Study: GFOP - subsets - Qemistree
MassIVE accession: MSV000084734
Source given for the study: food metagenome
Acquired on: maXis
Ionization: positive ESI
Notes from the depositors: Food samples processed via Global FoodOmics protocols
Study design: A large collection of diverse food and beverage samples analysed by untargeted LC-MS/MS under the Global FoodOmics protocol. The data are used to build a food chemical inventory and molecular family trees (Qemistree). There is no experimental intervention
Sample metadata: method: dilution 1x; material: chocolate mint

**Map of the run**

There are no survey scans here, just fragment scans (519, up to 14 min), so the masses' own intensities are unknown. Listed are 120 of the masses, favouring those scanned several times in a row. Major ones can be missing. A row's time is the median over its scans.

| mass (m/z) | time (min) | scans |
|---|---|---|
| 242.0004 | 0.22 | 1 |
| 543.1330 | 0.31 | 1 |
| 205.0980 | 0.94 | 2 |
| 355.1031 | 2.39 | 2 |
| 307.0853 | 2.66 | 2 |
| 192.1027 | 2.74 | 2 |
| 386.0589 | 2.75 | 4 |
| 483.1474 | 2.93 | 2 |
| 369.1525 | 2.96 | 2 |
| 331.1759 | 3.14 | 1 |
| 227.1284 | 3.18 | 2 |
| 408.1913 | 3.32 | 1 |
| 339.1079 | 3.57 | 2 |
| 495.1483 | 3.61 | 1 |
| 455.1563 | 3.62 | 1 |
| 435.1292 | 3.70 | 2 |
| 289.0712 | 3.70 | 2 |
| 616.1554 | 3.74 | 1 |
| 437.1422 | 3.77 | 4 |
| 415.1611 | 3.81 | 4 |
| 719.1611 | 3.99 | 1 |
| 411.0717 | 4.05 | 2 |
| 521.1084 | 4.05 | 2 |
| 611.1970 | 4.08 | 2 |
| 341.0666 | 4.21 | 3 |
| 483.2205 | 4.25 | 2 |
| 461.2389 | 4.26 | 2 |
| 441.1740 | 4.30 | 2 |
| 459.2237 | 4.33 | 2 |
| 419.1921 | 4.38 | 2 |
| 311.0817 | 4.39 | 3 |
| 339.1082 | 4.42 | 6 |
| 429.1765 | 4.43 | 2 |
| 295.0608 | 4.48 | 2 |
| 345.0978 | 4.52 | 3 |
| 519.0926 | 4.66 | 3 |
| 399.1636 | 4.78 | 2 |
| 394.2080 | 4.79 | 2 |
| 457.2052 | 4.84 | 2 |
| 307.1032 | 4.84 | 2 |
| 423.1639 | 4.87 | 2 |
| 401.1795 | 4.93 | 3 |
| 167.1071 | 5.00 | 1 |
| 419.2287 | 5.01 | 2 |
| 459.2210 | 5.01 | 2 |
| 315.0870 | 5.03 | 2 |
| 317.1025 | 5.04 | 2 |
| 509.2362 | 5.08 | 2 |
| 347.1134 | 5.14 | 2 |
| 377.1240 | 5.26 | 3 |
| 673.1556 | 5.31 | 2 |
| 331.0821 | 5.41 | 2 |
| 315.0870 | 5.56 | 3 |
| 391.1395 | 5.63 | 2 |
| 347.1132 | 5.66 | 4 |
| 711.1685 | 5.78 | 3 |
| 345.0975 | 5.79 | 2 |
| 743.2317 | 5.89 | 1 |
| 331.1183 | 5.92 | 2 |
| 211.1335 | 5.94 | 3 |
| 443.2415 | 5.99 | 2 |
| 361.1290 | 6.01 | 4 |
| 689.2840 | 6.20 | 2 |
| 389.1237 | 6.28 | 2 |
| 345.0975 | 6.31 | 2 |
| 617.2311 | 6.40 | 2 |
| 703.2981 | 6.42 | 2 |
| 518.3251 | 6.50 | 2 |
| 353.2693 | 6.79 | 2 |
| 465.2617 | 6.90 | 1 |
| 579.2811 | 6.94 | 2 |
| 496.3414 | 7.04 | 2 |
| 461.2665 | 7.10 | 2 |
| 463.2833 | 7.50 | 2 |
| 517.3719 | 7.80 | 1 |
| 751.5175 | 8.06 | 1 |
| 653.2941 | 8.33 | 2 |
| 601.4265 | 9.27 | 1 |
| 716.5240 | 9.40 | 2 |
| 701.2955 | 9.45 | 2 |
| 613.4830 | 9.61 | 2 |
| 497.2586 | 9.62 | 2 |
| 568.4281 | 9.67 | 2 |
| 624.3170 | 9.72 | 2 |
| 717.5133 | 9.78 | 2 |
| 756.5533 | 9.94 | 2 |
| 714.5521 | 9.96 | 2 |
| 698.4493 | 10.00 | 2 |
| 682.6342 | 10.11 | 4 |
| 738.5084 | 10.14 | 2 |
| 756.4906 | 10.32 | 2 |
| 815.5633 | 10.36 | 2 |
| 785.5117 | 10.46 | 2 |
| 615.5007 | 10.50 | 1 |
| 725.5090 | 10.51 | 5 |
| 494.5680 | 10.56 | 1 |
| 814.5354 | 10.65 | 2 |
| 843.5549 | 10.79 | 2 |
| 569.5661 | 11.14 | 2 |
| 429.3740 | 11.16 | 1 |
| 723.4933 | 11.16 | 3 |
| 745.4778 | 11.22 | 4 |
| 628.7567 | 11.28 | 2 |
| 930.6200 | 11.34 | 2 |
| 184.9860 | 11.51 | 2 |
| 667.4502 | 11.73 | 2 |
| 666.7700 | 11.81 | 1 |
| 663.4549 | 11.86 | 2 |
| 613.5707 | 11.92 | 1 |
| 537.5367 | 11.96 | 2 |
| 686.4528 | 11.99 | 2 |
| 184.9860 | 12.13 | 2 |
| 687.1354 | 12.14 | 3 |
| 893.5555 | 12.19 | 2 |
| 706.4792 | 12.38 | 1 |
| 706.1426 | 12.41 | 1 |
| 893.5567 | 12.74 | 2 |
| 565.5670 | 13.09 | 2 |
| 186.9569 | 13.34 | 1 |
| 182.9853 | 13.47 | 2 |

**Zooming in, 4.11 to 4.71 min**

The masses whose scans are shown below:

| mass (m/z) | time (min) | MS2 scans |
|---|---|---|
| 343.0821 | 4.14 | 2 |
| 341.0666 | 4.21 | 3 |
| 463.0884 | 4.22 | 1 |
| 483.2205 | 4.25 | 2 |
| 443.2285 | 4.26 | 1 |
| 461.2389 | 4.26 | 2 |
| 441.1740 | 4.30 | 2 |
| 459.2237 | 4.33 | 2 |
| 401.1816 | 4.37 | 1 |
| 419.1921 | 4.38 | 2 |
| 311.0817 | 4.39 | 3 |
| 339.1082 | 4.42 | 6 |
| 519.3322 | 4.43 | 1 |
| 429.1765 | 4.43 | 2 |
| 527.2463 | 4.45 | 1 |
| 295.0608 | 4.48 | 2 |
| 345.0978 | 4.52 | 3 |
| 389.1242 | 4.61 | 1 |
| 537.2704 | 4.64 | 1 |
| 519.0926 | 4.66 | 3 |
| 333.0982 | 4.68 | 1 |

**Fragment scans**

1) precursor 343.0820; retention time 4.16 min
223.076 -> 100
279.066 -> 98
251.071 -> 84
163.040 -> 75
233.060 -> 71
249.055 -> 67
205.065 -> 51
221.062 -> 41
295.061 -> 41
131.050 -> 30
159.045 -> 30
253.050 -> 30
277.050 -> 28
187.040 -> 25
Likely formula C18H14O7 ([M+H]+, ion C18H15O7+). (p = 0.82).
Peak formulas, by exact mass: 295.061 C17H11O5+ loss of CH4O2; 279.066 C17H11O4+ loss of CH2O2 + H2O; 277.050 C17H9O4+; 253.050 C15H9O4+ loss of C3H6O3; 251.071 C16H11O3+ loss of C2H4O4; 249.055 C16H9O3+ loss of C2H6O4; 233.060 C16H9O2+ loss of C2H6O5; 223.076 C15H11O2+ loss of C3H4O5; 205.065 C15H9O+ loss of C3H6O6; 187.040 C11H7O3+ loss of C7H8O4; 163.040 C9H7O3+ loss of C9H8O4; 159.045 C10H7O2+ loss of C8H8O5; 131.050 C9H7O+

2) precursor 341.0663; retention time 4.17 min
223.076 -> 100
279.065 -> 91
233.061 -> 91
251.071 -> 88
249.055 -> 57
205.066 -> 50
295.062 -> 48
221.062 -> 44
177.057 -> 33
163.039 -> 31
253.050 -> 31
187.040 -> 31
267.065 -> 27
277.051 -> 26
Composition C18H13O7+; not identified further. (p = 0.99).
Peak formulas, by exact mass: 295.062 C17H11O5+ loss of CH2O2; 279.065 C17H11O4+ loss of CH2O3; 277.051 C17H9O4+ loss of CH2O2 + H2O; 267.065 C16H11O4+ loss of C2H2O3; 253.050 C15H9O4+ loss of C3H4O3; 251.071 C16H11O3+ loss of C2H2O4; 249.055 C16H9O3+ loss of C2H4O4; 233.061 C16H9O2+ loss of C2H4O5; 223.076 C15H11O2+ loss of C3H2O5; 205.066 C15H9O+ loss of C3H4O6; 187.040 C11H7O3+ loss of C7H6O4; 163.039 C9H7O3+ loss of C9H6O4

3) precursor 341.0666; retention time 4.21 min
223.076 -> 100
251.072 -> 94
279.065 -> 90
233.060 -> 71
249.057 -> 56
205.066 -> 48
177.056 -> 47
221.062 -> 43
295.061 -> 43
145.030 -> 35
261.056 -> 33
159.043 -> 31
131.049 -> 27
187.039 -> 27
Composition C18H13O7+; not identified further. (p = 0.99).
Peak formulas, by exact mass: 295.061 C17H11O5+ loss of CH2O2; 279.065 C17H11O4+ loss of CH2O3; 261.056 C17H9O3+ loss of CH4O4; 251.072 C16H11O3+ loss of C2H2O4; 233.060 C16H9O2+ loss of C2H4O5; 223.076 C15H11O2+ loss of C3H2O5; 205.066 C15H9O+ loss of C3H4O6; 187.039 C11H7O3+ loss of C7H6O4; 177.056 C10H9O3+ loss of C8H4O4; 145.030 C9H5O2+ loss of C9H8O5; 131.049 C9H7O+

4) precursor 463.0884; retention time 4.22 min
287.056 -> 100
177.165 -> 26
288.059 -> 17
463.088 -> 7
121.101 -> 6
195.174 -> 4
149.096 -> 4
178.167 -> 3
Likely Luteolin 7-glucuronide, O=C(O)C1OC(Oc2cc(O)c3c(=O)cc(-c4ccc(O)c(O)c4)oc3c2)C(O)C(O)C1O or a close isomer (C21H18O12, [M+H]+). (p = 0.76). Likely class: Flavonoids.
Peak formulas, by exact mass: 463.088 C21H19O12+ (precursor); 287.056 C15H11O6+ loss of C6H8O6; 121.101 C9H13+

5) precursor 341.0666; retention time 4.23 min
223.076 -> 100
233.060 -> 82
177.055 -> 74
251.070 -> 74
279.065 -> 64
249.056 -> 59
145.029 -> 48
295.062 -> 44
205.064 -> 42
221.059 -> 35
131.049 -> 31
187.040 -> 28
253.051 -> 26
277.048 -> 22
Composition C18H13O7+; not identified further. (p = 0.99).
Peak formulas, by exact mass: 279.065 C17H11O4+ loss of CH2O3; 253.051 C15H9O4+ loss of C3H4O3; 251.070 C16H11O3+ loss of C2H2O4; 249.056 C16H9O3+ loss of C2H4O4; 233.060 C16H9O2+ loss of C2H4O5; 223.076 C15H11O2+ loss of C3H2O5; 205.064 C15H9O+ loss of C3H4O6; 187.040 C11H7O3+ loss of C7H6O4; 177.055 C10H9O3+ loss of C8H4O4; 145.029 C9H5O2+ loss of C9H8O5; 131.049 C9H7O+

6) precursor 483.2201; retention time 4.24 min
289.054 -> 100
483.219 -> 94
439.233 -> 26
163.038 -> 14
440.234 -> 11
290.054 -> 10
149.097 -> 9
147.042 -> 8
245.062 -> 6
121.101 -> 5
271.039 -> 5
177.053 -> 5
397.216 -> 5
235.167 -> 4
Likely formula C22H36O10 ([M+Na]+, ion C22H36NaO10+). (p = 0.93).
Peak formulas, by exact mass: 483.219 C22H36NaO10+ (precursor); 439.233 C21H36NaO8+ loss of CO2; 289.054 C9H14NaO9+ loss of C13H22O; 235.167 C13H24NaO2+; 177.053 C8H10NaO3+; 149.097 C10H13O+; 147.042 C7H8NaO2+; 121.101 C9H13+
Candidates for C22H36O10 [M+Na]+, with the chance of each: 0.08 CC1=C(CCC(C)O)C(C)(C)CC(OC2OC(COC(=O)CC(=O)O)C(O)C(O)C2O)C1 (in silico); 0.05 CC(C=CC1C(C)CC(O)CC1(C)C)OC1OC(COC(=O)CC(=O)O)C(O)C(O)C1O (in silico); 0.87 something else

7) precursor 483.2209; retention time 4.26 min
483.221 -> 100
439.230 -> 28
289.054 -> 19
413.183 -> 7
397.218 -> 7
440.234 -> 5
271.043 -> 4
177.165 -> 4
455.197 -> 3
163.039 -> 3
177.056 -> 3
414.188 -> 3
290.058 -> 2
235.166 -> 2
Likely formula C22H36O10 ([M+Na]+, ion C22H36NaO10+). (p = 0.96).
Peak formulas, by exact mass: 483.221 C22H36NaO10+ (precursor); 439.230 C21H36NaO8+ loss of CO2; 413.183 C20H29O9+; 289.054 C9H14NaO9+ loss of C13H22O; 271.043 C9H12NaO8+; 177.165 C13H21+; 163.039 C9H7O3+

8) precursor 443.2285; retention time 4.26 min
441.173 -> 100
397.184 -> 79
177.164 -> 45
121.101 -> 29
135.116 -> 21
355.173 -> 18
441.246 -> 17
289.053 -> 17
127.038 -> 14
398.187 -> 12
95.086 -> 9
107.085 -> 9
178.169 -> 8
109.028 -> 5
Composition C22H35O9+; not identified further. This scan alone may not settle the call.

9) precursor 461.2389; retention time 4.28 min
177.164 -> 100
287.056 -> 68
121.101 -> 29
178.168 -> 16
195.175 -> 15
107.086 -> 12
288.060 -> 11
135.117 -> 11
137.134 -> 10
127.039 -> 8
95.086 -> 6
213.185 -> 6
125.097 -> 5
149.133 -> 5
Appears at about the same time as scan 6, and together they fit one molecule, C22H36O10, as [M+Na]+ there and [M+H]+ here. The ion is then C22H37O10+.
Peak formulas, by exact mass: 213.185 C13H25O2+; 195.175 C13H23O+; 177.164 C13H21+; 149.133 C11H17+; 137.134 C10H17+; 135.117 C10H15+; 127.039 C6H7O3+; 125.097 C8H13O+; 121.101 C9H13+; 107.086 C8H11+; 95.086 C7H11+

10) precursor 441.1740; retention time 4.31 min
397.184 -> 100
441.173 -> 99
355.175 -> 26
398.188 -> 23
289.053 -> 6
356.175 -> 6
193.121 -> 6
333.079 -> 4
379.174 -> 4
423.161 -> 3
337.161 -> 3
Likely formula C19H30O10 ([M+Na]+, ion C19H30NaO10+). (p = 0.91).
Peak formulas, by exact mass: 441.173 C19H30NaO10+ (precursor); 397.184 C18H30NaO8+ loss of CO2; 289.053 C9H14NaO9+ loss of C10H16O; 193.121 C10H18NaO2+

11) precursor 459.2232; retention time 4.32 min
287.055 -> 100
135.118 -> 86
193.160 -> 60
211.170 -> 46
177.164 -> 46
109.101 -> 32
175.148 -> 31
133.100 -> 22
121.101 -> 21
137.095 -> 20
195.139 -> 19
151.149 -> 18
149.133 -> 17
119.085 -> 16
Likely formula C22H34O10 ([M+H]+, ion C22H35O10+). (p = 0.86).
Peak formulas, by exact mass: 211.170 C13H23O2+; 195.139 C12H19O2+; 193.160 C13H21O+; 177.164 C13H21+; 175.148 C13H19+; 151.149 C11H19+; 149.133 C11H17+; 135.118 C10H15+; 121.101 C9H13+; 119.085 C9H11+; 109.101 C8H13+
Candidates for C22H34O10 [M+H]+, with the chance of each: 0.47 CC1=CC(=O)CC(C)(C)C1CCC(C)OC1OC(COC(=O)CC(=O)O)C(O)C(O)C1O; 0.53 something else

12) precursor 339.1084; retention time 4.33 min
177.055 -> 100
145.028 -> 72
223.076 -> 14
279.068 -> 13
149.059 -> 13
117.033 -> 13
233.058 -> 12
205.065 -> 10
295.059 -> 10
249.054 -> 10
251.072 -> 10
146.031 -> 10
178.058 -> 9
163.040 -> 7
Composition C16H19O8+; not identified further. (p = 0.99). Likely class: Cinnamic acids and derivatives.
Peak formulas, by exact mass: 223.076 C15H11O2+; 205.065 C15H9O+; 177.055 C10H9O3+ loss of C6H10O5; 163.040 C9H7O3+ loss of C7H12O5; 145.028 C9H5O2+ loss of C7H14O6; 117.033 C8H5O+

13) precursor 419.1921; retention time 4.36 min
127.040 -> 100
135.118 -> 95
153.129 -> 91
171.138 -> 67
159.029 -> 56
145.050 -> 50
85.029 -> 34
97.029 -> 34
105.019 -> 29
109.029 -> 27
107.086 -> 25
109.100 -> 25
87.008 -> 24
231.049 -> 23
Comes out with scan 10, and together they fit one molecule, C19H30O10, as [M+Na]+ there and [M+H]+ here. The ion is then C19H31O10+.
Peak formulas, by exact mass: 171.138 C10H19O2+; 159.029 C6H7O5+; 153.129 C10H17O+; 145.050 C6H9O4+; 135.118 C10H15+; 127.040 C6H7O3+; 109.029 C6H5O2+; 107.086 C8H11+; 105.019 C3H5O4+; 97.029 C5H5O2+; 87.008 C3H3O3+; 85.029 C4H5O2+
Candidates for C19H30O10 [M+H]+, with the chance of each: 0.13 CC(C)C1=CC(OC2OC(COC(=O)CC(=O)O)C(O)C(O)C2O)C(C)(O)CC1; 0.05 CC(C)C1=C(OC2OC(COC(=O)CC(=O)O)C(O)C(O)C2O)CC(C)(O)CC1; 0.82 something else

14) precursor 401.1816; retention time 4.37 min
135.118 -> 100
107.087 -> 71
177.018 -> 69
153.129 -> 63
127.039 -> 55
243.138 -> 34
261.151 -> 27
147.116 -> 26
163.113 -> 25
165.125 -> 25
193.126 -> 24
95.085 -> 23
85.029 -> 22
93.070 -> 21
Composition C19H29O9+; not identified further. (p = 0.98).
Peak formulas, by exact mass: 243.138 C16H19O2+; 177.018 C9H5O4+; 163.113 C11H15O+; 135.118 C10H15+; 127.039 C6H7O3+; 107.087 C8H11+; 95.085 C7H11+; 93.070 C7H9+; 85.029 C4H5O2+

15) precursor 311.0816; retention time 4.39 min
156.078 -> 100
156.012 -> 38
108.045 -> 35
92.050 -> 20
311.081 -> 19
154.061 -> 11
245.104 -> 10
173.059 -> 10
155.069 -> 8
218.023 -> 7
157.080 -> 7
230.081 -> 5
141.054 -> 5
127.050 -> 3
[M+H]+ of C12H14N4O4S, probably Sulfadimethoxine, COc1cc(NS(=O)(=O)c2ccc(N)cc2)nc(OC)n1. (p = 0.79). Likely class: Benzene and substituted derivatives.
Peak formulas, by exact mass: 311.081 C12H15N4O4S+ (precursor); 245.104 C12H13N4O2+ loss of H2O2S; 218.023 C6H8N3O4S+ loss of C6H7N; 156.078 C6H10N3O2+ loss of C6H5NO2S; 156.012 C6H6NO2S+ loss of C6H9N3O2; 154.061 C6H8N3O2+ loss of C6H7NO2S; 108.045 C6H6NO+; 92.050 C6H6N+
Candidates for C12H14N4O4S [M+H]+, with the chance of each: 0.79 Sulfadimethoxine, COc1cc(NS(=O)(=O)c2ccc(N)cc2)nc(OC)n1; 0.09 sulphamoprine, COc1cc(OC)nc(NS(=O)(=O)c2ccc(N)cc2)n1; 0.05 Sulfadoxine, COc1ncnc(NS(=O)(=O)c2ccc(N)cc2)c1OC; 0.07 something else

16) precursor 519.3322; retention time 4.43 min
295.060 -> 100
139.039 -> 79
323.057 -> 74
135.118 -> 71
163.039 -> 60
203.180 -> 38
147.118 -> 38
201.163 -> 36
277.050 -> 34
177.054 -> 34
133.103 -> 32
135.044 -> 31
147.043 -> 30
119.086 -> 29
Best ion formula, uncertain: C30H47O7+.

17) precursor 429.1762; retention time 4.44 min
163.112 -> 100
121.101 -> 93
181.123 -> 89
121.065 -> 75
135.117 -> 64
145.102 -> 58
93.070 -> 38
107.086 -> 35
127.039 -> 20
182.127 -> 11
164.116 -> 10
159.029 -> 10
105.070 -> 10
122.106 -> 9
Likely formula C20H28O10 ([M+H]+, ion C20H29O10+). (p = 0.87).
Peak formulas, by exact mass: 181.123 C11H17O2+; 163.112 C11H15O+; 159.029 C6H7O5+; 145.102 C11H13+; 135.117 C10H15+; 127.039 C6H7O3+; 121.101 C9H13+; 121.065 C8H9O+; 107.086 C8H11+; 105.070 C8H9+; 93.070 C7H9+

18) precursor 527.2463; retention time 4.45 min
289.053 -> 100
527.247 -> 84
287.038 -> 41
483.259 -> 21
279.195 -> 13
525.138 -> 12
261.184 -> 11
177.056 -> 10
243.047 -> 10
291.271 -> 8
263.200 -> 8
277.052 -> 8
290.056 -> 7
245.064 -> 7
Likely formula C24H40O11 ([M+Na]+, ion C24H40NaO11+). (p = 0.84).
Peak formulas, by exact mass: 483.259 C23H40NaO9+ loss of CO2; 289.053 C9H14NaO9+; 287.038 C9H12NaO9+; 279.195 C15H28NaO3+; 263.200 C15H28NaO2+; 261.184 C15H26NaO2+; 245.064 C8H14NaO7+; 243.047 C8H12NaO7+; 177.056 C10H9O3+

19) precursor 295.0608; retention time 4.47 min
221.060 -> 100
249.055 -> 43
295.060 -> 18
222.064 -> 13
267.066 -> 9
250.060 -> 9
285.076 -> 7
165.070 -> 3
Composition C17H11O5+; not identified further. (p = 1.00).
Peak formulas, by exact mass: 295.060 C17H11O5+ (precursor); 267.066 C16H11O4+ loss of CO; 249.055 C16H9O3+ loss of CH2O2; 221.060 C15H9O2+ loss of C2H2O3

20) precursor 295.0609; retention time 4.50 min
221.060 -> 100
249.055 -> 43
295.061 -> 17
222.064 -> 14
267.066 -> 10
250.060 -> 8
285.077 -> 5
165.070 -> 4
Composition C17H11O5+; not identified further. (p = 1.00).
Peak formulas, by exact mass: 295.061 C17H11O5+ (precursor); 267.066 C16H11O4+ loss of CO; 249.055 C16H9O3+ loss of CH2O2; 221.060 C15H9O2+ loss of C2H2O3; 165.070 C13H9+ loss of C4H2O5

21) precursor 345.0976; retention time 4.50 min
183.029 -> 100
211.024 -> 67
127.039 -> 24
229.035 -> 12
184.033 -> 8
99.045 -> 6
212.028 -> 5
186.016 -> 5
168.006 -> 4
Likely formula C18H16O7 ([M+H]+, ion C18H17O7+). (p = 0.82).
Peak formulas, by exact mass: 229.035 C9H9O7+ loss of C9H8; 211.024 C9H7O6+ loss of C9H10O; 183.029 C8H7O5+ loss of C10H10O2; 127.039 C6H7O3+; 99.045 C5H7O2+

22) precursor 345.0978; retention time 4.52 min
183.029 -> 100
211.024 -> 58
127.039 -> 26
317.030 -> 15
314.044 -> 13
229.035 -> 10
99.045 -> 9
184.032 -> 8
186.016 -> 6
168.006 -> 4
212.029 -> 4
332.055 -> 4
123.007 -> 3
Likely formula C18H16O7 ([M+H]+, ion C18H17O7+). (p = 0.81).
Peak formulas, by exact mass: 229.035 C9H9O7+ loss of C9H8; 211.024 C9H7O6+ loss of C9H10O; 183.029 C8H7O5+ loss of C10H10O2; 127.039 C6H7O3+; 99.045 C5H7O2+

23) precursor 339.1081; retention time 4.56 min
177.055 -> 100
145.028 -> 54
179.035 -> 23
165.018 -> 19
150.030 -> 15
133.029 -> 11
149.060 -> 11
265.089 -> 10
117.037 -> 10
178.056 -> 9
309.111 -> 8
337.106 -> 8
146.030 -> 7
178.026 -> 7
Composition C16H19O8+; not identified further. (p = 0.99). Likely class: Cinnamic acids and derivatives.
Peak formulas, by exact mass: 179.035 C9H7O4+ loss of C7H12O4; 177.055 C10H9O3+ loss of C6H10O5; 165.018 C8H5O4+ loss of C8H14O4; 149.060 C9H9O2+ loss of C7H10O6; 145.028 C9H5O2+ loss of C7H14O6; 133.029 C8H5O2+

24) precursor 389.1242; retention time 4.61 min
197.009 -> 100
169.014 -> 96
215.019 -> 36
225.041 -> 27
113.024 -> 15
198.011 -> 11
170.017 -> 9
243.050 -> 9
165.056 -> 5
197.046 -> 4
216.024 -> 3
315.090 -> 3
Likely formula C20H20O8 ([M+H]+, ion C20H21O8+). (p = 0.89).
Peak formulas, by exact mass: 243.050 C10H11O7+ loss of C10H10O; 215.019 C8H7O7+ loss of C12H14O; 197.009 C8H5O6+ loss of C12H16O2; 169.014 C7H5O5+; 165.056 C9H9O3+; 113.024 C5H5O3+

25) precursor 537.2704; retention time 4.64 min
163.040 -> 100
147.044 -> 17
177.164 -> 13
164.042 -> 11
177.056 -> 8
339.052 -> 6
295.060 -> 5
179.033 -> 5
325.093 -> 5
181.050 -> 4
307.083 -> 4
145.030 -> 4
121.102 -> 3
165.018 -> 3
Composition C28H41O10+; not identified further. (p = 0.91).
Peak formulas, by exact mass: 325.093 C15H17O8+; 307.083 C15H15O7+; 295.060 C17H11O5+; 181.050 C9H9O4+; 177.164 C13H21+; 177.056 C10H9O3+; 163.040 C9H7O3+; 147.044 C9H7O2+

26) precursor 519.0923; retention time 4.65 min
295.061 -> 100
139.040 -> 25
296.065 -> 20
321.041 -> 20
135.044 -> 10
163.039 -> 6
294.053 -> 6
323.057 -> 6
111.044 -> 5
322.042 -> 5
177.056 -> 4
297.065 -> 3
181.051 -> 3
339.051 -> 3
Likely formula C27H18O11 ([M+H]+, ion C27H19O11+). (p = 0.81).
Peak formulas, by exact mass: 323.057 C18H11O6+ loss of C9H8O5; 295.061 C17H11O5+; 177.056 C10H9O3+; 163.039 C9H7O3+; 139.040 C7H7O3+; 135.044 C8H7O2+; 111.044 C6H7O2+
Candidates, with the chance of each: 0.19 globoidnan B, O=C(OC(Cc1ccc(O)c(O)c1)C(=O)O)c1cc2cc(O)c(O)cc2c(-c2ccc(O)c(O)c2)c1C(=O)O as [M+H-H2O]+; 0.07 O=C(OC(Cc1ccc(O)c(O)c1)C(=O)O)c1cc2cc(O)c(O)cc2c2oc(=O)c3cc(O)ccc3c12 as [M+H]+ (in silico); 0.74 something else

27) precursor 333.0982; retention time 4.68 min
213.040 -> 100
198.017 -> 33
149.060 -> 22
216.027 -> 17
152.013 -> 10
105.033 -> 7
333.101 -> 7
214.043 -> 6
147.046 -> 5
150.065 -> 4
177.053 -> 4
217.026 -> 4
Likely formula C17H16O7 ([M+H]+, ion C17H17O7+). (p = 0.95).
Peak formulas, by exact mass: 333.101 C17H17O7+ (precursor); 216.027 C8H8O7+•; 213.040 C9H9O6+ loss of C8H8O; 198.017 C8H6O6+•; 149.060 C9H9O2+ loss of C8H8O5; 105.033 C7H5O+
Candidates for C17H16O7 [M+H]+, with the chance of each: 0.06 2,5,7-trihydroxy-6,8-dimethoxy-2-phenyl-3H-chromen-4-one, COc1c(O)c(OC)c2c(c1O)C(=O)CC(O)(c1ccccc1)O2; 0.06 COc1c(O)c(OC)c2c(c1O)C(=O)CC(c1ccc(O)cc1)O2; 0.03 2,5,6-trihydroxy-7,8-dimethoxy-2-phenyl-3H-chromen-4-one, COc1c(O)c(O)c2c(c1OC)OC(O)(c1ccccc1)CC2=O; 0.85 something else

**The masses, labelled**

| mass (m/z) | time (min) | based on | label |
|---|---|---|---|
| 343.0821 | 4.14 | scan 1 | probably C18H14O7 [M+H]+ |
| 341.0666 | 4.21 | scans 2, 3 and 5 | C18H13O7+ |
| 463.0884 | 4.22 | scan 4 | likely Luteolin 7-glucuronide or an isomer, C21H18O12 [M+H]+ |
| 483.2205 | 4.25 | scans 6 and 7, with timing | probably [M+Na]+ of the molecule that gives 461.2389 (C22H36O10) |
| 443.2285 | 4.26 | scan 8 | probably C22H35O9+ |
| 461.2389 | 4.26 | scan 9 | probably C22H36O10 [M+H]+ |
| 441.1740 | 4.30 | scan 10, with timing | probably [M+Na]+ of the molecule that gives 419.1921 (C19H30O10) |
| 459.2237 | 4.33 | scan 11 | probably C22H34O10 [M+H]+ |
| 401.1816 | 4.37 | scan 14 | C19H29O9+ |
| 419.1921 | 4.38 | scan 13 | probably C19H30O10 [M+H]+ |
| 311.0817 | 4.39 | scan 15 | likely Sulfadimethoxine, C12H14N4O4S [M+H]+, often an added standard |
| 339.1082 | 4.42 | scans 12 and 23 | C16H19O8+ |
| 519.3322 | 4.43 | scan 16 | tentatively C30H47O7+ |
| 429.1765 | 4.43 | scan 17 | probably C20H28O10 [M+H]+ |
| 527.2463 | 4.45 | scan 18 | probably C24H40O11 [M+Na]+ |
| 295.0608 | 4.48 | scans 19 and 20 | C17H11O5+ |
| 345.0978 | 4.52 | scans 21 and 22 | probably C18H16O7 [M+H]+ |
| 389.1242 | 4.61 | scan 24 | probably C20H20O8 [M+H]+ |
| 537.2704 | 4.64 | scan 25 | C28H41O10+ |
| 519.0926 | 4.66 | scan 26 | probably C27H18O11 [M+H]+ |
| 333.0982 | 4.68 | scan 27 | probably C17H16O7 [M+H]+ |

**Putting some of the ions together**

- At 4.26 min, 2 masses probably come from one molecule, C22H36O10: 461.2389 [M+H]+ and 483.2205 [M+Na]+.
- At 4.38 min, 2 masses probably come from one molecule, C19H30O10: 419.1921 [M+H]+ and 441.1740 [M+Na]+.